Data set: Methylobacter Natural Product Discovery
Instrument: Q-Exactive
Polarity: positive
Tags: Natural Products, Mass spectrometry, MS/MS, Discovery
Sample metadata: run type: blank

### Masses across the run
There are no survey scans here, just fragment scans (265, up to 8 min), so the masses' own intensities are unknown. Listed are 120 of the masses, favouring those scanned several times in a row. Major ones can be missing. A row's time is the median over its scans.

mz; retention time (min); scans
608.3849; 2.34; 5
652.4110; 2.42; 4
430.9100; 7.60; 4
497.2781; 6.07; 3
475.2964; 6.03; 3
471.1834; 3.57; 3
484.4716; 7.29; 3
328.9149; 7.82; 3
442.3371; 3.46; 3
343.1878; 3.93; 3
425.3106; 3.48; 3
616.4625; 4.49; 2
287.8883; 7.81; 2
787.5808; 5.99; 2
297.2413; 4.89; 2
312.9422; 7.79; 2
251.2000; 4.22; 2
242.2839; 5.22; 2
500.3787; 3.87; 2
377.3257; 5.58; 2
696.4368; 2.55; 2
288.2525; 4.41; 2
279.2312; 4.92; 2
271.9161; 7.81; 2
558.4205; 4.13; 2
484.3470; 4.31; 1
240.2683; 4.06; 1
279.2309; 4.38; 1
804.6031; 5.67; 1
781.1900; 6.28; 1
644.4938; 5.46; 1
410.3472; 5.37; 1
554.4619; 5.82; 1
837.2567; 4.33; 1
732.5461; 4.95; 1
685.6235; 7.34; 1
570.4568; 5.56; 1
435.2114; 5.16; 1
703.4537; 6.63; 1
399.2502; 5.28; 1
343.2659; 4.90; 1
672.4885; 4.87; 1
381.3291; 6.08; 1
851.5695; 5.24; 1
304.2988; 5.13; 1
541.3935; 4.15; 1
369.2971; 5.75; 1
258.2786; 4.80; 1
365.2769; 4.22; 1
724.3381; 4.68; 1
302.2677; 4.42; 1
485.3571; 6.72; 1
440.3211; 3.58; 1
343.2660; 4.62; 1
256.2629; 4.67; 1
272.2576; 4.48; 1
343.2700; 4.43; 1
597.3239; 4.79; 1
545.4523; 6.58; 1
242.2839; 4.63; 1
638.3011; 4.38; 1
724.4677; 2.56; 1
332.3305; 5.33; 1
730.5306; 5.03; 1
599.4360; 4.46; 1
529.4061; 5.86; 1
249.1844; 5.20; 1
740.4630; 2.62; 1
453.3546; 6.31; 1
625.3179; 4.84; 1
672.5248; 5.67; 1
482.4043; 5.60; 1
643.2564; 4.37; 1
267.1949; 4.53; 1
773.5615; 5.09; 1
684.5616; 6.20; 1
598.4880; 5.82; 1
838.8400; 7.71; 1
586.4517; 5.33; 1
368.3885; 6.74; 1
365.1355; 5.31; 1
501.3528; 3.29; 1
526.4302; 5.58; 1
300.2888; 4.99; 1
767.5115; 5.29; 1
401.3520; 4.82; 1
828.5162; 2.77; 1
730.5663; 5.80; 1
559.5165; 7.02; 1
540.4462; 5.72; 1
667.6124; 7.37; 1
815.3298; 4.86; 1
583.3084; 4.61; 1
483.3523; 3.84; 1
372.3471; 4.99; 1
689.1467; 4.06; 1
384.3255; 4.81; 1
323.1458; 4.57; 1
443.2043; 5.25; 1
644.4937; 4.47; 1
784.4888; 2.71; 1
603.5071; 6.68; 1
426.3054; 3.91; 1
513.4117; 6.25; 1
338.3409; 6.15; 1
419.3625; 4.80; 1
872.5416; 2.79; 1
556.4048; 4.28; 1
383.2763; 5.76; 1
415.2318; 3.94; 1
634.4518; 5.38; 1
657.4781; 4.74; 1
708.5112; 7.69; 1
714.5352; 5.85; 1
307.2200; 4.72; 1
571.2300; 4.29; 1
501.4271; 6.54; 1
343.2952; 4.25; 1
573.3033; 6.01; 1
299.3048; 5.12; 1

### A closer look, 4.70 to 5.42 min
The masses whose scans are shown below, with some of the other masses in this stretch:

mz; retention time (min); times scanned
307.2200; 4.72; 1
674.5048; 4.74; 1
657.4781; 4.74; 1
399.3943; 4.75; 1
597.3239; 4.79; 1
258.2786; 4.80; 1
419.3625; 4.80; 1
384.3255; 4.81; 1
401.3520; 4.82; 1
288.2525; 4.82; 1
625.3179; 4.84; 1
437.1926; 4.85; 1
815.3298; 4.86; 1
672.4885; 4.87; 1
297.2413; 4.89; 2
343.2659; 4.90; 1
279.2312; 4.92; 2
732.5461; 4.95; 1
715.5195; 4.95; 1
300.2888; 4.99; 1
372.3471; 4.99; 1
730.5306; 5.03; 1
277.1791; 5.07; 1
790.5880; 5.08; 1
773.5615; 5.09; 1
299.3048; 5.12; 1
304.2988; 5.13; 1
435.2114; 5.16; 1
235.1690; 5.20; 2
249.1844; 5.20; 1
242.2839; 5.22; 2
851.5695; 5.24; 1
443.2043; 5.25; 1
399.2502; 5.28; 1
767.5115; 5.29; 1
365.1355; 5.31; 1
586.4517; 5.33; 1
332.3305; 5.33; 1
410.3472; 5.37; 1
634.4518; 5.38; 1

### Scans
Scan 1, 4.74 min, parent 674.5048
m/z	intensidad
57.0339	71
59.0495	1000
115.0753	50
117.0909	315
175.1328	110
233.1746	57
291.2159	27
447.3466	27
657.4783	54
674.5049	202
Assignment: [M+NH4]+ of C33H68O12: PPG (11), CC(O)COC(C)COC(C)COC(C)COC(C)COC(C)COC(C)COC(C)COC(C)COC(C)COC(C)CO. (p = 0.94). Class: Organooxygen compounds.
Chance of each structure for C33H68O12 [M+NH4]+:
PPG (11), CC(O)COC(C)COC(C)COC(C)COC(C)COC(C)COC(C)COC(C)COC(C)COC(C)COC(C)CO: 94%
not listed: 6%
Peaks:
m/z 674.5049 C33H72NO12+ (precursor)
m/z 657.4783 C33H69O12+ (loss of NH3)
m/z 233.1746 C12H25O4+
m/z 175.1328 C9H19O3+
m/z 117.0909 C6H13O2+
m/z 115.0753 C6H11O2+
m/z 59.0495 C3H7O+
m/z 57.0339 C3H5O+

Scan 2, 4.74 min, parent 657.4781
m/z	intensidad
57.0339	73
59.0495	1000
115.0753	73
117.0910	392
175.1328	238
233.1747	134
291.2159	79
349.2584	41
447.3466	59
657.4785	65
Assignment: Appears at about the same time as scan 1, and the two masses fit one molecule, C33H68O12, as [M+NH4]+ there and [M+H]+ here. [M+H]+ of C33H68O12: PPG (11), CC(O)COC(C)COC(C)COC(C)COC(C)COC(C)COC(C)COC(C)COC(C)COC(C)COC(C)CO. (p = 0.91). Class: Organooxygen compounds.
Chance of each structure for C33H68O12 [M+H]+:
PPG (11), CC(O)COC(C)COC(C)COC(C)COC(C)COC(C)COC(C)COC(C)COC(C)COC(C)COC(C)CO: 91%
not listed: 9%
Peaks:
m/z 657.4785 C33H69O12+ (precursor)
m/z 349.2584 C18H37O6+
m/z 291.2159 C15H31O5+
m/z 233.1747 C12H25O4+
m/z 175.1328 C9H19O3+
m/z 117.0910 C6H13O2+
m/z 115.0753 C6H11O2+
m/z 59.0495 C3H7O+
m/z 57.0339 C3H5O+

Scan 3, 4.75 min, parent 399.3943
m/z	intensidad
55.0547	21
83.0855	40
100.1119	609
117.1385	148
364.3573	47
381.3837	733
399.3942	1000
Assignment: Level 3: related to the [M+H]+ ion of 3-hydroxyoctadecanoyl amylamine, CCCCCCCCCCCCCCCC(O)CC(=O)NCCCCC, with +CH3N (+29.0265 Da). Ion C24H51N2O2+, neutral C24H50N2O2.
Peaks:
m/z 399.3942 C24H51N2O2+ (precursor)
m/z 381.3837 C24H49N2O+ (loss of H2O)
m/z 117.1385 C6H17N2+
m/z 100.1119 C6H14N+
m/z 83.0855 C6H11+
m/z 55.0547 C4H7+

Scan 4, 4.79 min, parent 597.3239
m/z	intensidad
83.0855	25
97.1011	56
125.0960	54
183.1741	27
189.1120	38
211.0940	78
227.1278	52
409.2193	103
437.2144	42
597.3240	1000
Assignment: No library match. Formula: undetermined. By mass alone: 125.0960 C8H13O+, 97.1011 C7H13+, 83.0855 C6H11+.

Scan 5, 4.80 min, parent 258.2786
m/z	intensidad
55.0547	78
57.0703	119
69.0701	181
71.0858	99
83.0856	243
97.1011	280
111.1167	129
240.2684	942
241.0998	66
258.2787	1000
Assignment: Likely formula C16H35NO ([M+H]+, ion C16H36NO+). (p = 0.96).
Chance of each structure for C16H35NO [M+H]+:
1-aminohexadecan-2-ol, CCCCCCCCCCCCCCC(O)CN: 22%
CCCCCCCCCCCCC(O)CCCN (in silico): 3%
not listed: 75%
Peaks:
m/z 258.2787 C16H36NO+ (precursor)
m/z 240.2684 C16H34N+ (loss of H2O)
m/z 111.1167 C8H15+
m/z 97.1011 C7H13+
m/z 83.0856 C6H11+
m/z 71.0858 C5H11+
m/z 69.0701 C5H9+
m/z 57.0703 C4H9+
m/z 55.0547 C4H7+

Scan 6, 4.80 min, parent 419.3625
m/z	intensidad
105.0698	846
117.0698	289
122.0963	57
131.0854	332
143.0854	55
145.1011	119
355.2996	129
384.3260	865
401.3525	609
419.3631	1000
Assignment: Composition C26H47N2O2+; not identified further. (p = 1.00).
Peaks:
m/z 419.3631 C26H47N2O2+ (precursor)
m/z 401.3525 C26H45N2O+ (loss of H2O)
m/z 384.3260 C26H42NO+ (loss of H2O + NH3)
m/z 355.2996 C25H39O+
m/z 145.1011 C11H13+
m/z 143.0854 C11H11+
m/z 131.0854 C10H11+
m/z 122.0963 C8H12N+
m/z 117.0698 C9H9+
m/z 105.0698 C8H9+

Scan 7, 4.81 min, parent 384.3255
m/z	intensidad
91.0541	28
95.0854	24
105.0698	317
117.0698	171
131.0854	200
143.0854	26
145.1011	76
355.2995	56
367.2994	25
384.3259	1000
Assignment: Composition C26H42NO+; not identified further. (p = 0.99).
Peaks:
m/z 384.3259 C26H42NO+ (precursor)
m/z 367.2994 C26H39O+ (loss of NH3)
m/z 355.2995 C25H39O+ (loss of CH3N)
m/z 145.1011 C11H13+
m/z 143.0854 C11H11+
m/z 131.0854 C10H11+
m/z 117.0698 C9H9+
m/z 105.0698 C8H9+
m/z 95.0854 C7H11+
m/z 91.0541 C7H7+

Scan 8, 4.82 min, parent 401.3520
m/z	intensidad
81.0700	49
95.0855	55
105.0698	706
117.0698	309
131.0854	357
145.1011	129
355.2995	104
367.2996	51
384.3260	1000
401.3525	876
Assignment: Composition C26H45N2O+; not identified further. (p = 1.00).
Peaks:
m/z 401.3525 C26H45N2O+ (precursor)
m/z 384.3260 C26H42NO+ (loss of NH3)
m/z 355.2995 C25H39O+ (loss of CH6N2)
m/z 145.1011 C11H13+
m/z 131.0854 C10H11+
m/z 117.0698 C9H9+
m/z 105.0698 C8H9+
m/z 95.0855 C7H11+
m/z 81.0700 C6H9+

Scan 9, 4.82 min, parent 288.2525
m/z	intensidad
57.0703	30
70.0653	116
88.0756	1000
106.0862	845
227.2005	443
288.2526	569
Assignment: C16H33NO3, seen as [M+H]+. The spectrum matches Lauryl diethanolamide, CCCCCCCCCCCC(=O)N(CCO)CCO (MSI level 2). Chain, branch and double-bond positions are not determined. (Lipids and lipid-like molecules > Fatty Acyls).
Peaks:
m/z 288.2526 C16H34NO3+ (precursor)
m/z 227.2005 C14H27O2+ (loss of C2H7NO)
m/z 106.0862 C4H12NO2+
m/z 88.0756 C4H10NO+
m/z 70.0653 C4H8N+

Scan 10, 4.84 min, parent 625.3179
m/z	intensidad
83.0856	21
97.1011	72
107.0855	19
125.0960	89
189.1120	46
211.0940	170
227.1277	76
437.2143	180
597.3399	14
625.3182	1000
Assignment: Ion formula probably C30H50NaO12+.
Peaks:
m/z 625.3182 C30H50NaO12+ (precursor)
m/z 437.2143 C21H34NaO8+
m/z 227.1277 C12H19O4+
m/z 211.0940 C9H16NaO4+
m/z 189.1120 C9H17O4+
m/z 125.0960 C8H13O+
m/z 107.0855 C8H11+
m/z 97.1011 C7H13+
m/z 83.0856 C6H11+

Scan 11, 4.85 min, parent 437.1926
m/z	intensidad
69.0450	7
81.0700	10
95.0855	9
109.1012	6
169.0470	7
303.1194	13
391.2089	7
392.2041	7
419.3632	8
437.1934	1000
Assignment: Ion formula probably C24H30NaO6+. (p = 0.74).
Peaks:
m/z 437.1934 C24H30NaO6+ (precursor)
m/z 303.1194 C15H20NaO5+
m/z 169.0470 C6H10NaO4+
m/z 109.1012 C8H13+
m/z 95.0855 C7H11+
m/z 81.0700 C6H9+

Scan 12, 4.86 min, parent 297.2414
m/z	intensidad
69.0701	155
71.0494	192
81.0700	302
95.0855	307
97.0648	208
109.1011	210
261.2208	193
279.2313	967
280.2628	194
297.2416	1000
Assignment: A weak lead: FA 18:2;O, C18H32O3, [M+H]+. (p = 0.54).
Peaks:
m/z 297.2416 C18H33O3+ (precursor)
m/z 279.2313 C18H31O2+ (loss of H2O)
m/z 261.2208 C18H29O+ (loss of 2 H2O)
m/z 109.1011 C8H13+
m/z 97.0648 C6H9O+
m/z 95.0855 C7H11+
m/z 81.0700 C6H9+
m/z 71.0494 C4H7O+
m/z 69.0701 C5H9+

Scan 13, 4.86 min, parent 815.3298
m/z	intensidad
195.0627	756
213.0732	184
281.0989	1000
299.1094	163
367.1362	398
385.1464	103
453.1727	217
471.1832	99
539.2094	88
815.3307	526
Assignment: [M+Na]+ of C36H56O19, probably CC(O)CC(=O)OC(C)CC(=O)OC(C)CC(=O)OC(C)CC(=O)OC(C)CC(=O)OC(C)CC(=O)OC(C)CC(=O)OC(C)CC(=O)OC(C)CC(=O)O. (p = 0.79). Class: Carboxylic acids and derivatives.
Chance of each structure for C36H56O19 [M+Na]+:
CC(O)CC(=O)OC(C)CC(=O)OC(C)CC(=O)OC(C)CC(=O)OC(C)CC(=O)OC(C)CC(=O)OC(C)CC(=O)OC(C)CC(=O)OC(C)CC(=O)O: 79%
not listed: 21%
Peaks:
m/z 815.3307 C36H56NaO19+ (precursor)
m/z 471.1832 C20H32NaO11+
m/z 453.1727 C20H30NaO10+
m/z 385.1464 C16H26NaO9+
m/z 367.1362 C16H24NaO8+
m/z 299.1094 C12H20NaO7+
m/z 281.0989 C12H18NaO6+
m/z 213.0732 C8H14NaO5+
m/z 195.0627 C8H12NaO4+

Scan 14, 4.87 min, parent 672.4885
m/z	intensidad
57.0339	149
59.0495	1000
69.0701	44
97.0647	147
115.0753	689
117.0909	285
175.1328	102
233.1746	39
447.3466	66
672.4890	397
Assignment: Likely formula C33H66O12 ([M+NH4]+, ion C33H70NO12+). (p = 0.78).
Chance of each structure:
CC(O)COC(C)COC(C)COC(C)COC(C)COC(C)COC(C)COC(C)COC(C)COC(C)COCC1CO1 as [M+NH4]+ (in silico): 11%
CC(O)COC(C)COC(C)COCCN(CCOCC(C)OCC(C)OCC(C)O)CCOC(C)COC(C)COC(C)CO as [M+H]+: 4%
not listed: 85%
Peaks:
m/z 672.4890 C33H70NO12+ (precursor)
m/z 175.1328 C9H19O3+
m/z 117.0909 C6H13O2+
m/z 115.0753 C6H11O2+
m/z 97.0647 C6H9O+
m/z 69.0701 C5H9+
m/z 59.0495 C3H7O+
m/z 57.0339 C3H5O+

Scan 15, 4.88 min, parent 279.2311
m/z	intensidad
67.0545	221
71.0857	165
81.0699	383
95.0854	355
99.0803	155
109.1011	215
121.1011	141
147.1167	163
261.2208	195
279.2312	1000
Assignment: Comes out with scan 12, and the two masses fit one molecule, C18H32O3, as [M+H]+ there and [M+H-H2O]+ here. That would make the ion C18H31O2+.
Peaks:
m/z 279.2312 C18H31O2+ (precursor)
m/z 261.2208 C18H29O+ (loss of H2O)
m/z 147.1167 C11H15+
m/z 121.1011 C9H13+
m/z 109.1011 C8H13+
m/z 99.0803 C6H11O+
m/z 95.0854 C7H11+
m/z 81.0699 C6H9+
m/z 71.0857 C5H11+
m/z 67.0545 C5H7+

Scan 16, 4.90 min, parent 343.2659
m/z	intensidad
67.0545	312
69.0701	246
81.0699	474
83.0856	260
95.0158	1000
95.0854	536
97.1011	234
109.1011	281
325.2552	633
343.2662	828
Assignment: Ion formula probably C20H39O2S+. (p = 0.76).
Peaks:
m/z 343.2662 C20H39O2S+ (precursor)
m/z 325.2552 C20H37OS+ (loss of H2O)
m/z 109.1011 C8H13+
m/z 97.1011 C7H13+
m/z 95.0854 C7H11+
m/z 95.0158 C2H7O2S+
m/z 83.0856 C6H11+
m/z 81.0699 C6H9+
m/z 69.0701 C5H9+
m/z 67.0545 C5H7+

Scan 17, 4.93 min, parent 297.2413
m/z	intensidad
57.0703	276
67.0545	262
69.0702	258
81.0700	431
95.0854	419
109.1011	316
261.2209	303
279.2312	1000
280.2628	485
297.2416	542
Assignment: Composition C18H33O3+; not identified further. (p = 1.00).
Peaks:
m/z 297.2416 C18H33O3+ (precursor)
m/z 279.2312 C18H31O2+ (loss of H2O)
m/z 261.2209 C18H29O+ (loss of 2 H2O)
m/z 109.1011 C8H13+
m/z 95.0854 C7H11+
m/z 81.0700 C6H9+
m/z 69.0702 C5H9+
m/z 67.0545 C5H7+
m/z 57.0703 C4H9+

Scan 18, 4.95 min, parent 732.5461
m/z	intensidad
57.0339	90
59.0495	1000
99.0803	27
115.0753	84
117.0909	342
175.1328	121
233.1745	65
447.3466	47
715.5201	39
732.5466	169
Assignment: [M+NH4]+ of C36H74O13: PPG (12), CC(O)COC(C)COC(C)COC(C)COC(C)COC(C)COC(C)COC(C)COC(C)COC(C)COC(C)COC(C)CO. (p = 0.95). Class: Organooxygen compounds.
Chance of each structure for C36H74O13 [M+NH4]+:
PPG (12), CC(O)COC(C)COC(C)COC(C)COC(C)COC(C)COC(C)COC(C)COC(C)COC(C)COC(C)COC(C)CO: 95%
not listed: 5%
Peaks:
m/z 732.5466 C36H78NO13+ (precursor)
m/z 233.1745 C12H25O4+
m/z 175.1328 C9H19O3+
m/z 117.0909 C6H13O2+
m/z 115.0753 C6H11O2+
m/z 59.0495 C3H7O+
m/z 57.0339 C3H5O+

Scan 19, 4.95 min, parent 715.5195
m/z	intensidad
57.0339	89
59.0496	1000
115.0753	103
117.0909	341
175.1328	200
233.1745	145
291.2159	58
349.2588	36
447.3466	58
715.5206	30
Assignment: Elutes with scan 18, and together they fit one molecule, C36H74O13, as [M+NH4]+ there and [M+H]+ here. [M+H]+ of C36H74O13, probably PPG (12), CC(O)COC(C)COC(C)COC(C)COC(C)COC(C)COC(C)COC(C)COC(C)COC(C)COC(C)COC(C)CO. (p = 0.85). Class: Organooxygen compounds.
Chance of each structure for C36H74O13 [M+H]+:
PPG (12), CC(O)COC(C)COC(C)COC(C)COC(C)COC(C)COC(C)COC(C)COC(C)COC(C)COC(C)COC(C)CO: 85%
not listed: 15%
Peaks:
m/z 715.5206 C36H75O13+ (precursor)
m/z 291.2159 C15H31O5+
m/z 233.1745 C12H25O4+
m/z 175.1328 C9H19O3+
m/z 117.0909 C6H13O2+
m/z 115.0753 C6H11O2+
m/z 59.0496 C3H7O+
m/z 57.0339 C3H5O+

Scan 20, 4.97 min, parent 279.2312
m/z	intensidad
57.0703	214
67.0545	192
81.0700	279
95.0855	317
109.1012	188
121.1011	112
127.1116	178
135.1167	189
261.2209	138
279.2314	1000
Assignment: Comes out with scan 12, and together they fit one molecule, C18H32O3, as [M+H]+ there and [M+H-H2O]+ here. That would make the ion C18H31O2+.
Peaks:
m/z 279.2314 C18H31O2+ (precursor)
m/z 261.2209 C18H29O+ (loss of H2O)
m/z 135.1167 C10H15+
m/z 127.1116 C8H15O+
m/z 121.1011 C9H13+
m/z 109.1012 C8H13+
m/z 95.0855 C7H11+
m/z 81.0700 C6H9+
m/z 67.0545 C5H7+
m/z 57.0703 C4H9+

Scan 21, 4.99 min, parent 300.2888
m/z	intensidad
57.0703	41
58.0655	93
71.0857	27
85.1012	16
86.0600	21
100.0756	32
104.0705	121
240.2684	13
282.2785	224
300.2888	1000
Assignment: Level 4: C18H37NO2 | [M+H]+.
Peaks:
m/z 300.2888 C18H38NO2+ (precursor)
m/z 282.2785 C18H36NO+ (loss of H2O)
m/z 240.2684 C16H34N+ (loss of C2H4O2)
m/z 104.0705 C4H10NO2+
m/z 100.0756 C5H10NO+
m/z 86.0600 C4H8NO+
m/z 85.1012 C6H13+
m/z 71.0857 C5H11+
m/z 58.0655 C3H8N+
m/z 57.0703 C4H9+

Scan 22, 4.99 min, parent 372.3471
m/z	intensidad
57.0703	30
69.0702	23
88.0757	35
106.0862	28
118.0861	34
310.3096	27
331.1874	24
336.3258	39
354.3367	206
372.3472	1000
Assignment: Likely formula C22H45NO3 ([M+H]+, ion C22H46NO3+). (p = 0.82).
Peaks:
m/z 372.3472 C22H46NO3+ (precursor)
m/z 354.3367 C22H44NO2+ (loss of H2O)
m/z 336.3258 C22H42NO+ (loss of 2 H2O)
m/z 310.3096 C20H40NO+ (loss of C2H6O2)
m/z 118.0861 C5H12NO2+
m/z 106.0862 C4H12NO2+
m/z 88.0757 C4H10NO+
m/z 69.0702 C5H9+
m/z 57.0703 C4H9+

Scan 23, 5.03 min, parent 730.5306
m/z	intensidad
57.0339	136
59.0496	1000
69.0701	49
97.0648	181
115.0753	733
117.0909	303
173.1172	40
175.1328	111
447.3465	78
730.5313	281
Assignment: Ion formula probably C36H76NO13+. (p = 0.67).
Chance of each structure for C36H72O13 [M+NH4]+:
CC(O)COC(C)COC(C)COC(C)COC(C)COC(C)COC(C)COC(C)COC(C)COC(C)COC(C)COCC1CO1 (in silico): 12%
not listed: 88%
Peaks:
m/z 730.5313 C36H76NO13+ (precursor)
m/z 175.1328 C9H19O3+
m/z 173.1172 C9H17O3+
m/z 117.0909 C6H13O2+
m/z 115.0753 C6H11O2+
m/z 97.0648 C6H9O+
m/z 69.0701 C5H9+
m/z 59.0496 C3H7O+
m/z 57.0339 C3H5O+

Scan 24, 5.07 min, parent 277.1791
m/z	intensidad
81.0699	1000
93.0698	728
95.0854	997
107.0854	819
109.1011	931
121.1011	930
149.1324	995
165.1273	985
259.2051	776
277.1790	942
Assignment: Composition C17H25O3+; not identified further. (p = 0.98).
Peaks:
m/z 277.1790 C17H25O3+ (precursor)
m/z 165.1273 C11H17O+
m/z 149.1324 C11H17+
m/z 121.1011 C9H13+
m/z 109.1011 C8H13+
m/z 107.0854 C8H11+
m/z 95.0854 C7H11+
m/z 93.0698 C7H9+
m/z 81.0699 C6H9+

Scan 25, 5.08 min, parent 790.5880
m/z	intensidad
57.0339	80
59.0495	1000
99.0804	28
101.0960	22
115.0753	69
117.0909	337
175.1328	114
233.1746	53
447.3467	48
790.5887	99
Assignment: [M+NH4]+ of C39H80O14, probably CC(O)COC(C)COC(C)COC(C)COC(C)COC(C)COC(C)COC(C)COC(C)COC(C)COC(C)COC(C)COC(C)CO. (p = 0.77). Class: Organooxygen compounds.
Chance of each structure for C39H80O14 [M+NH4]+:
CC(O)COC(C)COC(C)COC(C)COC(C)COC(C)COC(C)COC(C)COC(C)COC(C)COC(C)COC(C)COC(C)CO: 77%
not listed: 23%
Peaks:
m/z 790.5887 C39H84NO14+ (precursor)
m/z 233.1746 C12H25O4+
m/z 175.1328 C9H19O3+
m/z 117.0909 C6H13O2+
m/z 115.0753 C6H11O2+
m/z 59.0495 C3H7O+
m/z 57.0339 C3H5O+

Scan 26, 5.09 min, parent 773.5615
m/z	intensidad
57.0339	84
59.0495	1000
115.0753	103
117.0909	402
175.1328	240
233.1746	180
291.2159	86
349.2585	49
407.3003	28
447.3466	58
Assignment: Elutes with scan 25, and the two masses fit one molecule, C39H80O14, as [M+NH4]+ there and [M+H]+ here. [M+H]+ of C39H80O14, probably CC(O)COC(C)COC(C)COC(C)COC(C)COC(C)COC(C)COC(C)COC(C)COC(C)COC(C)COC(C)COC(C)CO. (p = 0.74). Class: Organooxygen compounds.
Chance of each structure for C39H80O14 [M+H]+:
CC(O)COC(C)COC(C)COC(C)COC(C)COC(C)COC(C)COC(C)COC(C)COC(C)COC(C)COC(C)COC(C)CO: 74%
not listed: 26%
Peaks:
m/z 349.2585 C18H37O6+
m/z 291.2159 C15H31O5+
m/z 233.1746 C12H25O4+
m/z 175.1328 C9H19O3+
m/z 117.0909 C6H13O2+
m/z 115.0753 C6H11O2+
m/z 59.0495 C3H7O+
m/z 57.0339 C3H5O+

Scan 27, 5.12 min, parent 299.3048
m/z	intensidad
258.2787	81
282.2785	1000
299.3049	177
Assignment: Likely formula C18H38N2O ([M+H]+, ion C18H39N2O+). (p = 0.79).
Chance of each structure for C18H38N2O [M+H]+:
N-(2-aminoethyl)hexadecanamide, CCCCCCCCCCCCCCCC(=O)NCCN: 27%
not listed: 73%
Peaks:
m/z 299.3049 C18H39N2O+ (precursor)
m/z 282.2785 C18H36NO+ (loss of NH3)
m/z 258.2787 C16H36NO+ (loss of C2H3N)

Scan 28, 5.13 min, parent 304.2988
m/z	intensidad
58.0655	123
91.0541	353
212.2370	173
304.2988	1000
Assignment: Benzododecinium, CCCCCCCCCCCC[N+](C)(C)Cc1ccccc1 or a close isomer (C21H38N, [M]+). (p = 0.97). Class: Benzene and substituted derivatives.
Peaks:
m/z 304.2988 C21H38N+ (precursor)
m/z 212.2370 C14H30N+ (loss of C7H8)
m/z 91.0541 C7H7+
m/z 58.0655 C3H8N+

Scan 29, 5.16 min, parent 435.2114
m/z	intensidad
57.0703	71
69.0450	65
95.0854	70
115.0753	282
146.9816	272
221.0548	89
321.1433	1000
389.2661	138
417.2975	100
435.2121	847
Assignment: Likely formula C18H37O8P ([M+Na]+, ion C18H37NaO8P+). (p = 0.91). Class: Organic phosphoric acids and derivatives.
Chance of each structure for C18H37O8P [M+Na]+:
bis(2-butoxyethyl) 2-(4-oxobutoxy)ethyl phosphate, CCCCOCCOP(=O)(OCCOCCCC)OCCOCCCC=O: 11%
CCCCOCCOP(=O)(OCCOCCCC)OCCOC(=O)CCC (in silico): 8%
CCCCOCCOP(=O)(OCCOCCCC)OCCOC(=O)C(C)C (in silico): 3%
not listed: 78%
Peaks:
m/z 435.2121 C18H37NaO8P+ (precursor)
m/z 321.1433 C12H27NaO6P+
m/z 221.0548 C6H15NaO5P+
m/z 146.9816 C2H5NaO4P+
m/z 115.0753 C6H11O2+
m/z 95.0854 C7H11+
m/z 57.0703 C4H9+

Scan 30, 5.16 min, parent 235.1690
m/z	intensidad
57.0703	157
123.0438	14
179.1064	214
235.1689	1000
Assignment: [M+H]+ of C15H22O2; a weak lead is 3,5-Ditert-butyl-4-hydroxybenzaldehyde, CC(C)(C)c1cc(C=O)cc(C(C)(C)C)c1O or something close to it. (p = 0.59).
Chance of each structure for C15H22O2 [M+H]+:
3,5-Ditert-butyl-4-hydroxybenzaldehyde, CC(C)(C)c1cc(C=O)cc(C(C)(C)C)c1O: 44%
3,5-Di-tert-butylsalicylaldehyde, CC(C)(C)c1cc(C=O)c(O)c(C(C)(C)C)c1: 6%
not listed: 50%
Peaks:
m/z 235.1689 C15H23O2+ (precursor)
m/z 179.1064 C11H15O2+ (loss of C4H8)
m/z 123.0438 C7H7O2+
m/z 57.0703 C4H9+

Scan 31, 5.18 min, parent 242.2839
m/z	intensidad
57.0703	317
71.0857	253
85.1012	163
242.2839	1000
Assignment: Composition C16H36N+; not identified further. (p = 1.00). Class: Organonitrogen compounds.
Peaks:
m/z 242.2839 C16H36N+ (precursor)
m/z 85.1012 C6H13+
m/z 71.0857 C5H11+
m/z 57.0703 C4H9+

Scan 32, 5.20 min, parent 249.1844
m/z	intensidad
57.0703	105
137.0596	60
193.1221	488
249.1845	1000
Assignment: Composition C16H25O2+; not identified further. (p = 1.00).
Peaks:
m/z 249.1845 C16H25O2+ (precursor)
m/z 193.1221 C12H17O2+ (loss of C4H8)
m/z 137.0596 C8H9O2+
m/z 57.0703 C4H9+

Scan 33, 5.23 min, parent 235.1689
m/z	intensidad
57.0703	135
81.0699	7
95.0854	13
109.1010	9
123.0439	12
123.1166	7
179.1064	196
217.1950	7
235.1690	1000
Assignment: Composition C15H23O2+; not identified further. (p = 1.00).
Peaks:
m/z 235.1690 C15H23O2+ (precursor)
m/z 179.1064 C11H15O2+ (loss of C4H8)
m/z 123.0439 C7H7O2+
m/z 109.1010 C8H13+
m/z 95.0854 C7H11+
m/z 57.0703 C4H9+

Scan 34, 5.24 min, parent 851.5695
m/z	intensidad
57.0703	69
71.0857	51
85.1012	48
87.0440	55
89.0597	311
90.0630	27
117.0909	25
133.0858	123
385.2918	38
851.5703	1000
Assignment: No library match. Formula: undetermined. By mass alone: 133.0858 C6H13O3+, 117.0909 C6H13O2+, 89.0597 C4H9O2+, 87.0440 C4H7O2+, 85.1012 C6H13+, 71.0857 C5H11+, 57.0703 C4H9+.

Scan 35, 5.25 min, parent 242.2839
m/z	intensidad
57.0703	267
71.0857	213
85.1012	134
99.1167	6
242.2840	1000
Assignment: Composition C16H36N+; not identified further. (p = 1.00). Class: Organonitrogen compounds.
Peaks:
m/z 242.2840 C16H36N+ (precursor)
m/z 85.1012 C6H13+
m/z 71.0857 C5H11+
m/z 57.0703 C4H9+

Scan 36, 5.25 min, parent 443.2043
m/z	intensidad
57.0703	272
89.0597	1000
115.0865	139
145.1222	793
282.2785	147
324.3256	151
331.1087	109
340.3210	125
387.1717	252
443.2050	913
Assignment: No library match. Formula: undetermined. By mass alone: 145.1222 C8H17O2+, 115.0865 C5H11N2O+, 89.0597 C4H9O2+, 57.0703 C4H9+.

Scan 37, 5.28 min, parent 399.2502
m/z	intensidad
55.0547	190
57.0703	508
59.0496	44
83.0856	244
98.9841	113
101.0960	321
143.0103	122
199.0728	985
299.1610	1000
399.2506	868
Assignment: C18H39O7P, seen as [M+H]+. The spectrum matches Tri(butoxyethyl)phosphate, CCCCOCCOP(=O)(OCCOCCCC)OCCOCCCC (MSI level 2). A positional isomer or stereoisomer could give the same spectrum. Belongs to Organic phosphoric acids and derivatives.
Peaks:
m/z 399.2506 C18H40O7P+ (precursor)
m/z 299.1610 C12H28O6P+
m/z 199.0728 C6H16O5P+
m/z 143.0103 C2H8O5P+
m/z 101.0960 C6H13O+
m/z 98.9841 H4O4P+
m/z 83.0856 C6H11+
m/z 59.0496 C3H7O+
m/z 57.0703 C4H9+
m/z 55.0547 C4H7+

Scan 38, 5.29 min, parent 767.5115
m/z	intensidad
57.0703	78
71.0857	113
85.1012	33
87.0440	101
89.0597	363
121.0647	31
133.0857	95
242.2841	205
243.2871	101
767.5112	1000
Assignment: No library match. Formula: undetermined. By mass alone: 133.0857 C6H13O3+, 121.0647 C8H9O+, 89.0597 C4H9O2+, 87.0440 C4H7O2+, 85.1012 C6H13+, 71.0857 C5H11+, 57.0703 C4H9+.

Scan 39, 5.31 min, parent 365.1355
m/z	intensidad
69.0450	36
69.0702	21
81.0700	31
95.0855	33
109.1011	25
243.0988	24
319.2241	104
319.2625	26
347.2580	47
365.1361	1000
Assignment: Ion formula probably C20H22NaO5+. (p = 0.53).
Peaks:
m/z 365.1361 C20H22NaO5+ (precursor)
m/z 243.0988 C13H16NaO3+
m/z 109.1011 C8H13+
m/z 95.0855 C7H11+
m/z 81.0700 C6H9+
m/z 69.0702 C5H9+

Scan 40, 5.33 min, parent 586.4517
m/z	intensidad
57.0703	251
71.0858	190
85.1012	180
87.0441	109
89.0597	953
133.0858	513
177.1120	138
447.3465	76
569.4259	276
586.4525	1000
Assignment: [M+NH4]+ of C29H60O10; a weak lead is CCCCCCCCCCCOCCOCCOCCOCCOCCOCCOCCOCCOCCO or something close to it. (p = 0.62). Class: Organooxygen compounds.
Peaks:
m/z 586.4525 C29H64NO10+ (precursor)
m/z 569.4259 C29H61O10+ (loss of NH3)
m/z 177.1120 C8H17O4+
m/z 133.0858 C6H13O3+
m/z 89.0597 C4H9O2+
m/z 87.0441 C4H7O2+
m/z 85.1012 C6H13+
m/z 71.0858 C5H11+
m/z 57.0703 C4H9+

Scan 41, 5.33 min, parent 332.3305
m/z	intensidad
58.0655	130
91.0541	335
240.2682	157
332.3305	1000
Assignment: Benzyl-dimethyl-tetradecylammonium, CCCCCCCCCCCCCC[N+](C)(C)Cc1ccccc1 or a close isomer (C23H42N, [M]+). (p = 0.97). Class: Benzene and substituted derivatives.
Peaks:
m/z 332.3305 C23H42N+ (precursor)
m/z 240.2682 C16H34N+ (loss of C7H8)
m/z 91.0541 C7H7+
m/z 58.0655 C3H8N+

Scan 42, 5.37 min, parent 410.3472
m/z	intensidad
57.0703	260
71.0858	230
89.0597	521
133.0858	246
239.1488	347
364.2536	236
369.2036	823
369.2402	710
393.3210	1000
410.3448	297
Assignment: Ion formula probably C21H48NO6+. (p = 0.56).
Chance of each structure for C21H44O6 [M+NH4]+:
2-[2-[2-[2-(2-undecoxyethoxy)ethoxy]ethoxy]ethoxy]ethanol, CCCCCCCCCCCOCCOCCOCCOCCOCCO: 32%
not listed: 68%
Peaks:
m/z 410.3448 C21H48NO6+ (precursor)
m/z 393.3210 C21H45O6+ (loss of NH3)
m/z 239.1488 C10H23O6+
m/z 71.0858 C5H11+
m/z 57.0703 C4H9+

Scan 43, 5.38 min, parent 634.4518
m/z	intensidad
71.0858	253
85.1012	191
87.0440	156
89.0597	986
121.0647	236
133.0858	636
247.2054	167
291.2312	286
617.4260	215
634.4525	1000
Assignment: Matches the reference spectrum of Nonoxynol-9. Formula C33H60O10, ion [M+NH4]+, structure CCCCCCCCCc1ccc(OCCOCCOCCOCCOCCOCCOCCOCCOCCO)cc1. Isomers are not excluded. (Benzenoids > Phenol ethers).
Peaks:
m/z 634.4525 C33H64NO10+ (precursor)
m/z 617.4260 C33H61O10+ (loss of NH3)
m/z 291.2312 C19H31O2+
m/z 247.2054 C17H27O+
m/z 133.0858 C6H13O3+
m/z 121.0647 C8H9O+
m/z 89.0597 C4H9O2+
m/z 87.0440 C4H7O2+
m/z 85.1012 C6H13+
m/z 71.0858 C5H11+

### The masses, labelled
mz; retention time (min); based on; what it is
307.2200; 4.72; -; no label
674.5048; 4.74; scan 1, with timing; probably [M+NH4]+ of the molecule that gives 657.4781 (PPG (11)), usually a lab contaminant
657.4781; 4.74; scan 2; PPG (11), C33H68O12 [M+H]+, usually a lab contaminant
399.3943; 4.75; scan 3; probably C24H50N2O2 [M+H]+
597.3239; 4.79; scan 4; no label
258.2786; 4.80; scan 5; probably C16H35NO [M+H]+
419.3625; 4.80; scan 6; C26H47N2O2+
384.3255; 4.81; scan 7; C26H42NO+
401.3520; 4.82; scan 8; C26H45N2O+
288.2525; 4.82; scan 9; putatively Lauryl diethanolamide or an isomer, C16H33NO3 [M+H]+, usually a lab contaminant
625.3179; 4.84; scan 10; tentatively C30H50NaO12+
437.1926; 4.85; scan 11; tentatively C24H30NaO6+
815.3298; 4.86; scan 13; likely CC(O)CC(=O)OC(C)CC(=O)OC(C)CC(=O)OC(C)CC(=O)OC(C)CC(=O)OC(C)CC(=O)OC(C)CC(=O)OC(C)CC(=O)OC(C)CC(=O)O, C36H56O19 [M+Na]+, usually a lab contaminant
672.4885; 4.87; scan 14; probably C33H66O12 [M+NH4]+
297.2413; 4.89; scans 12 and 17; tentatively FA 18:2;O, C18H32O3 [M+H]+
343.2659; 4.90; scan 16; tentatively C20H39O2S+
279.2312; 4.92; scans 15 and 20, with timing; probably [M+H-H2O]+ of the molecule that gives 297.2413 (tentatively FA 18:2;O)
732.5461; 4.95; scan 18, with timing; probably [M+NH4]+ of the molecule that gives 715.5195 (likely PPG (12)), usually a lab contaminant
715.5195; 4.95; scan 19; likely PPG (12), C36H74O13 [M+H]+, usually a lab contaminant
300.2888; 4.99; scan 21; probably C18H37NO2 [M+H]+
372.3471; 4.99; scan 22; probably C22H45NO3 [M+H]+
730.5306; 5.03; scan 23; tentatively C36H76NO13+
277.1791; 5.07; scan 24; C17H25O3+
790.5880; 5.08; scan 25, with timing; probably [M+NH4]+ of the molecule that gives 773.5615 (C39H80O14), usually a lab contaminant
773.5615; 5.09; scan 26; likely CC(O)COC(C)COC(C)COC(C)COC(C)COC(C)COC(C)COC(C)COC(C)COC(C)COC(C)COC(C)COC(C)CO, C39H80O14 [M+H]+, usually a lab contaminant
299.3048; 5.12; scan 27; probably C18H38N2O [M+H]+
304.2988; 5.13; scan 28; Benzododecinium or an isomer, C21H38N [M]+, usually a lab contaminant
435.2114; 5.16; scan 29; probably C18H37O8P [M+Na]+
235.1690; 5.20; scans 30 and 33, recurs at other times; tentatively 3,5-Ditert-butyl-4-hydroxybenzaldehyde or an isomer, C15H22O2 [M+H]+, usually a lab contaminant (perhaps background, or a peak's tail)
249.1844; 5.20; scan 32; C16H25O2+
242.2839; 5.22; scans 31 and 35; C16H36N+
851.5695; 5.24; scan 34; no label
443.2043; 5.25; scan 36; no label
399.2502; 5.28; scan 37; putatively Tri(butoxyethyl)phosphate, C18H39O7P [M+H]+, usually a lab contaminant
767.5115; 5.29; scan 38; no label
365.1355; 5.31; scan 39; tentatively C20H22NaO5+
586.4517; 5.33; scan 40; tentatively CCCCCCCCCCCOCCOCCOCCOCCOCCOCCOCCOCCOCCO or an isomer, C29H60O10 [M+NH4]+, usually a lab contaminant
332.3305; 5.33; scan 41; Benzyl-dimethyl-tetradecylammonium or an isomer, C23H42N [M]+, usually a lab contaminant
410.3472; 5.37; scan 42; tentatively C21H48NO6+
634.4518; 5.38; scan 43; putatively Nonoxynol-9, C33H60O10 [M+NH4]+, usually a lab contaminant

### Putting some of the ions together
- At 4.74 min, 2 masses probably come from one molecule, PPG (11) (C33H68O12), usually a lab contaminant: 657.4781 [M+H]+ and 674.5048 [M+NH4]+.
- At 4.89 min, 2 masses probably come from one molecule, tentatively FA 18:2;O (C18H32O3): 297.2413 [M+H]+ and 279.2312 [M+H-H2O]+.
- At 4.95 min, 2 masses probably come from one molecule, likely PPG (12) (C36H74O13), usually a lab contaminant: 715.5195 [M+H]+ and 732.5461 [M+NH4]+.
- At 5.09 min, 2 masses probably come from one molecule, likely CC(O)COC(C)COC(C)COC(C)COC(C)COC(C)COC(C)COC(C)COC(C)COC(C)COC(C)COC(C)COC(C)CO (C39H80O14), usually a lab contaminant: 773.5615 [M+H]+ and 790.5880 [M+NH4]+.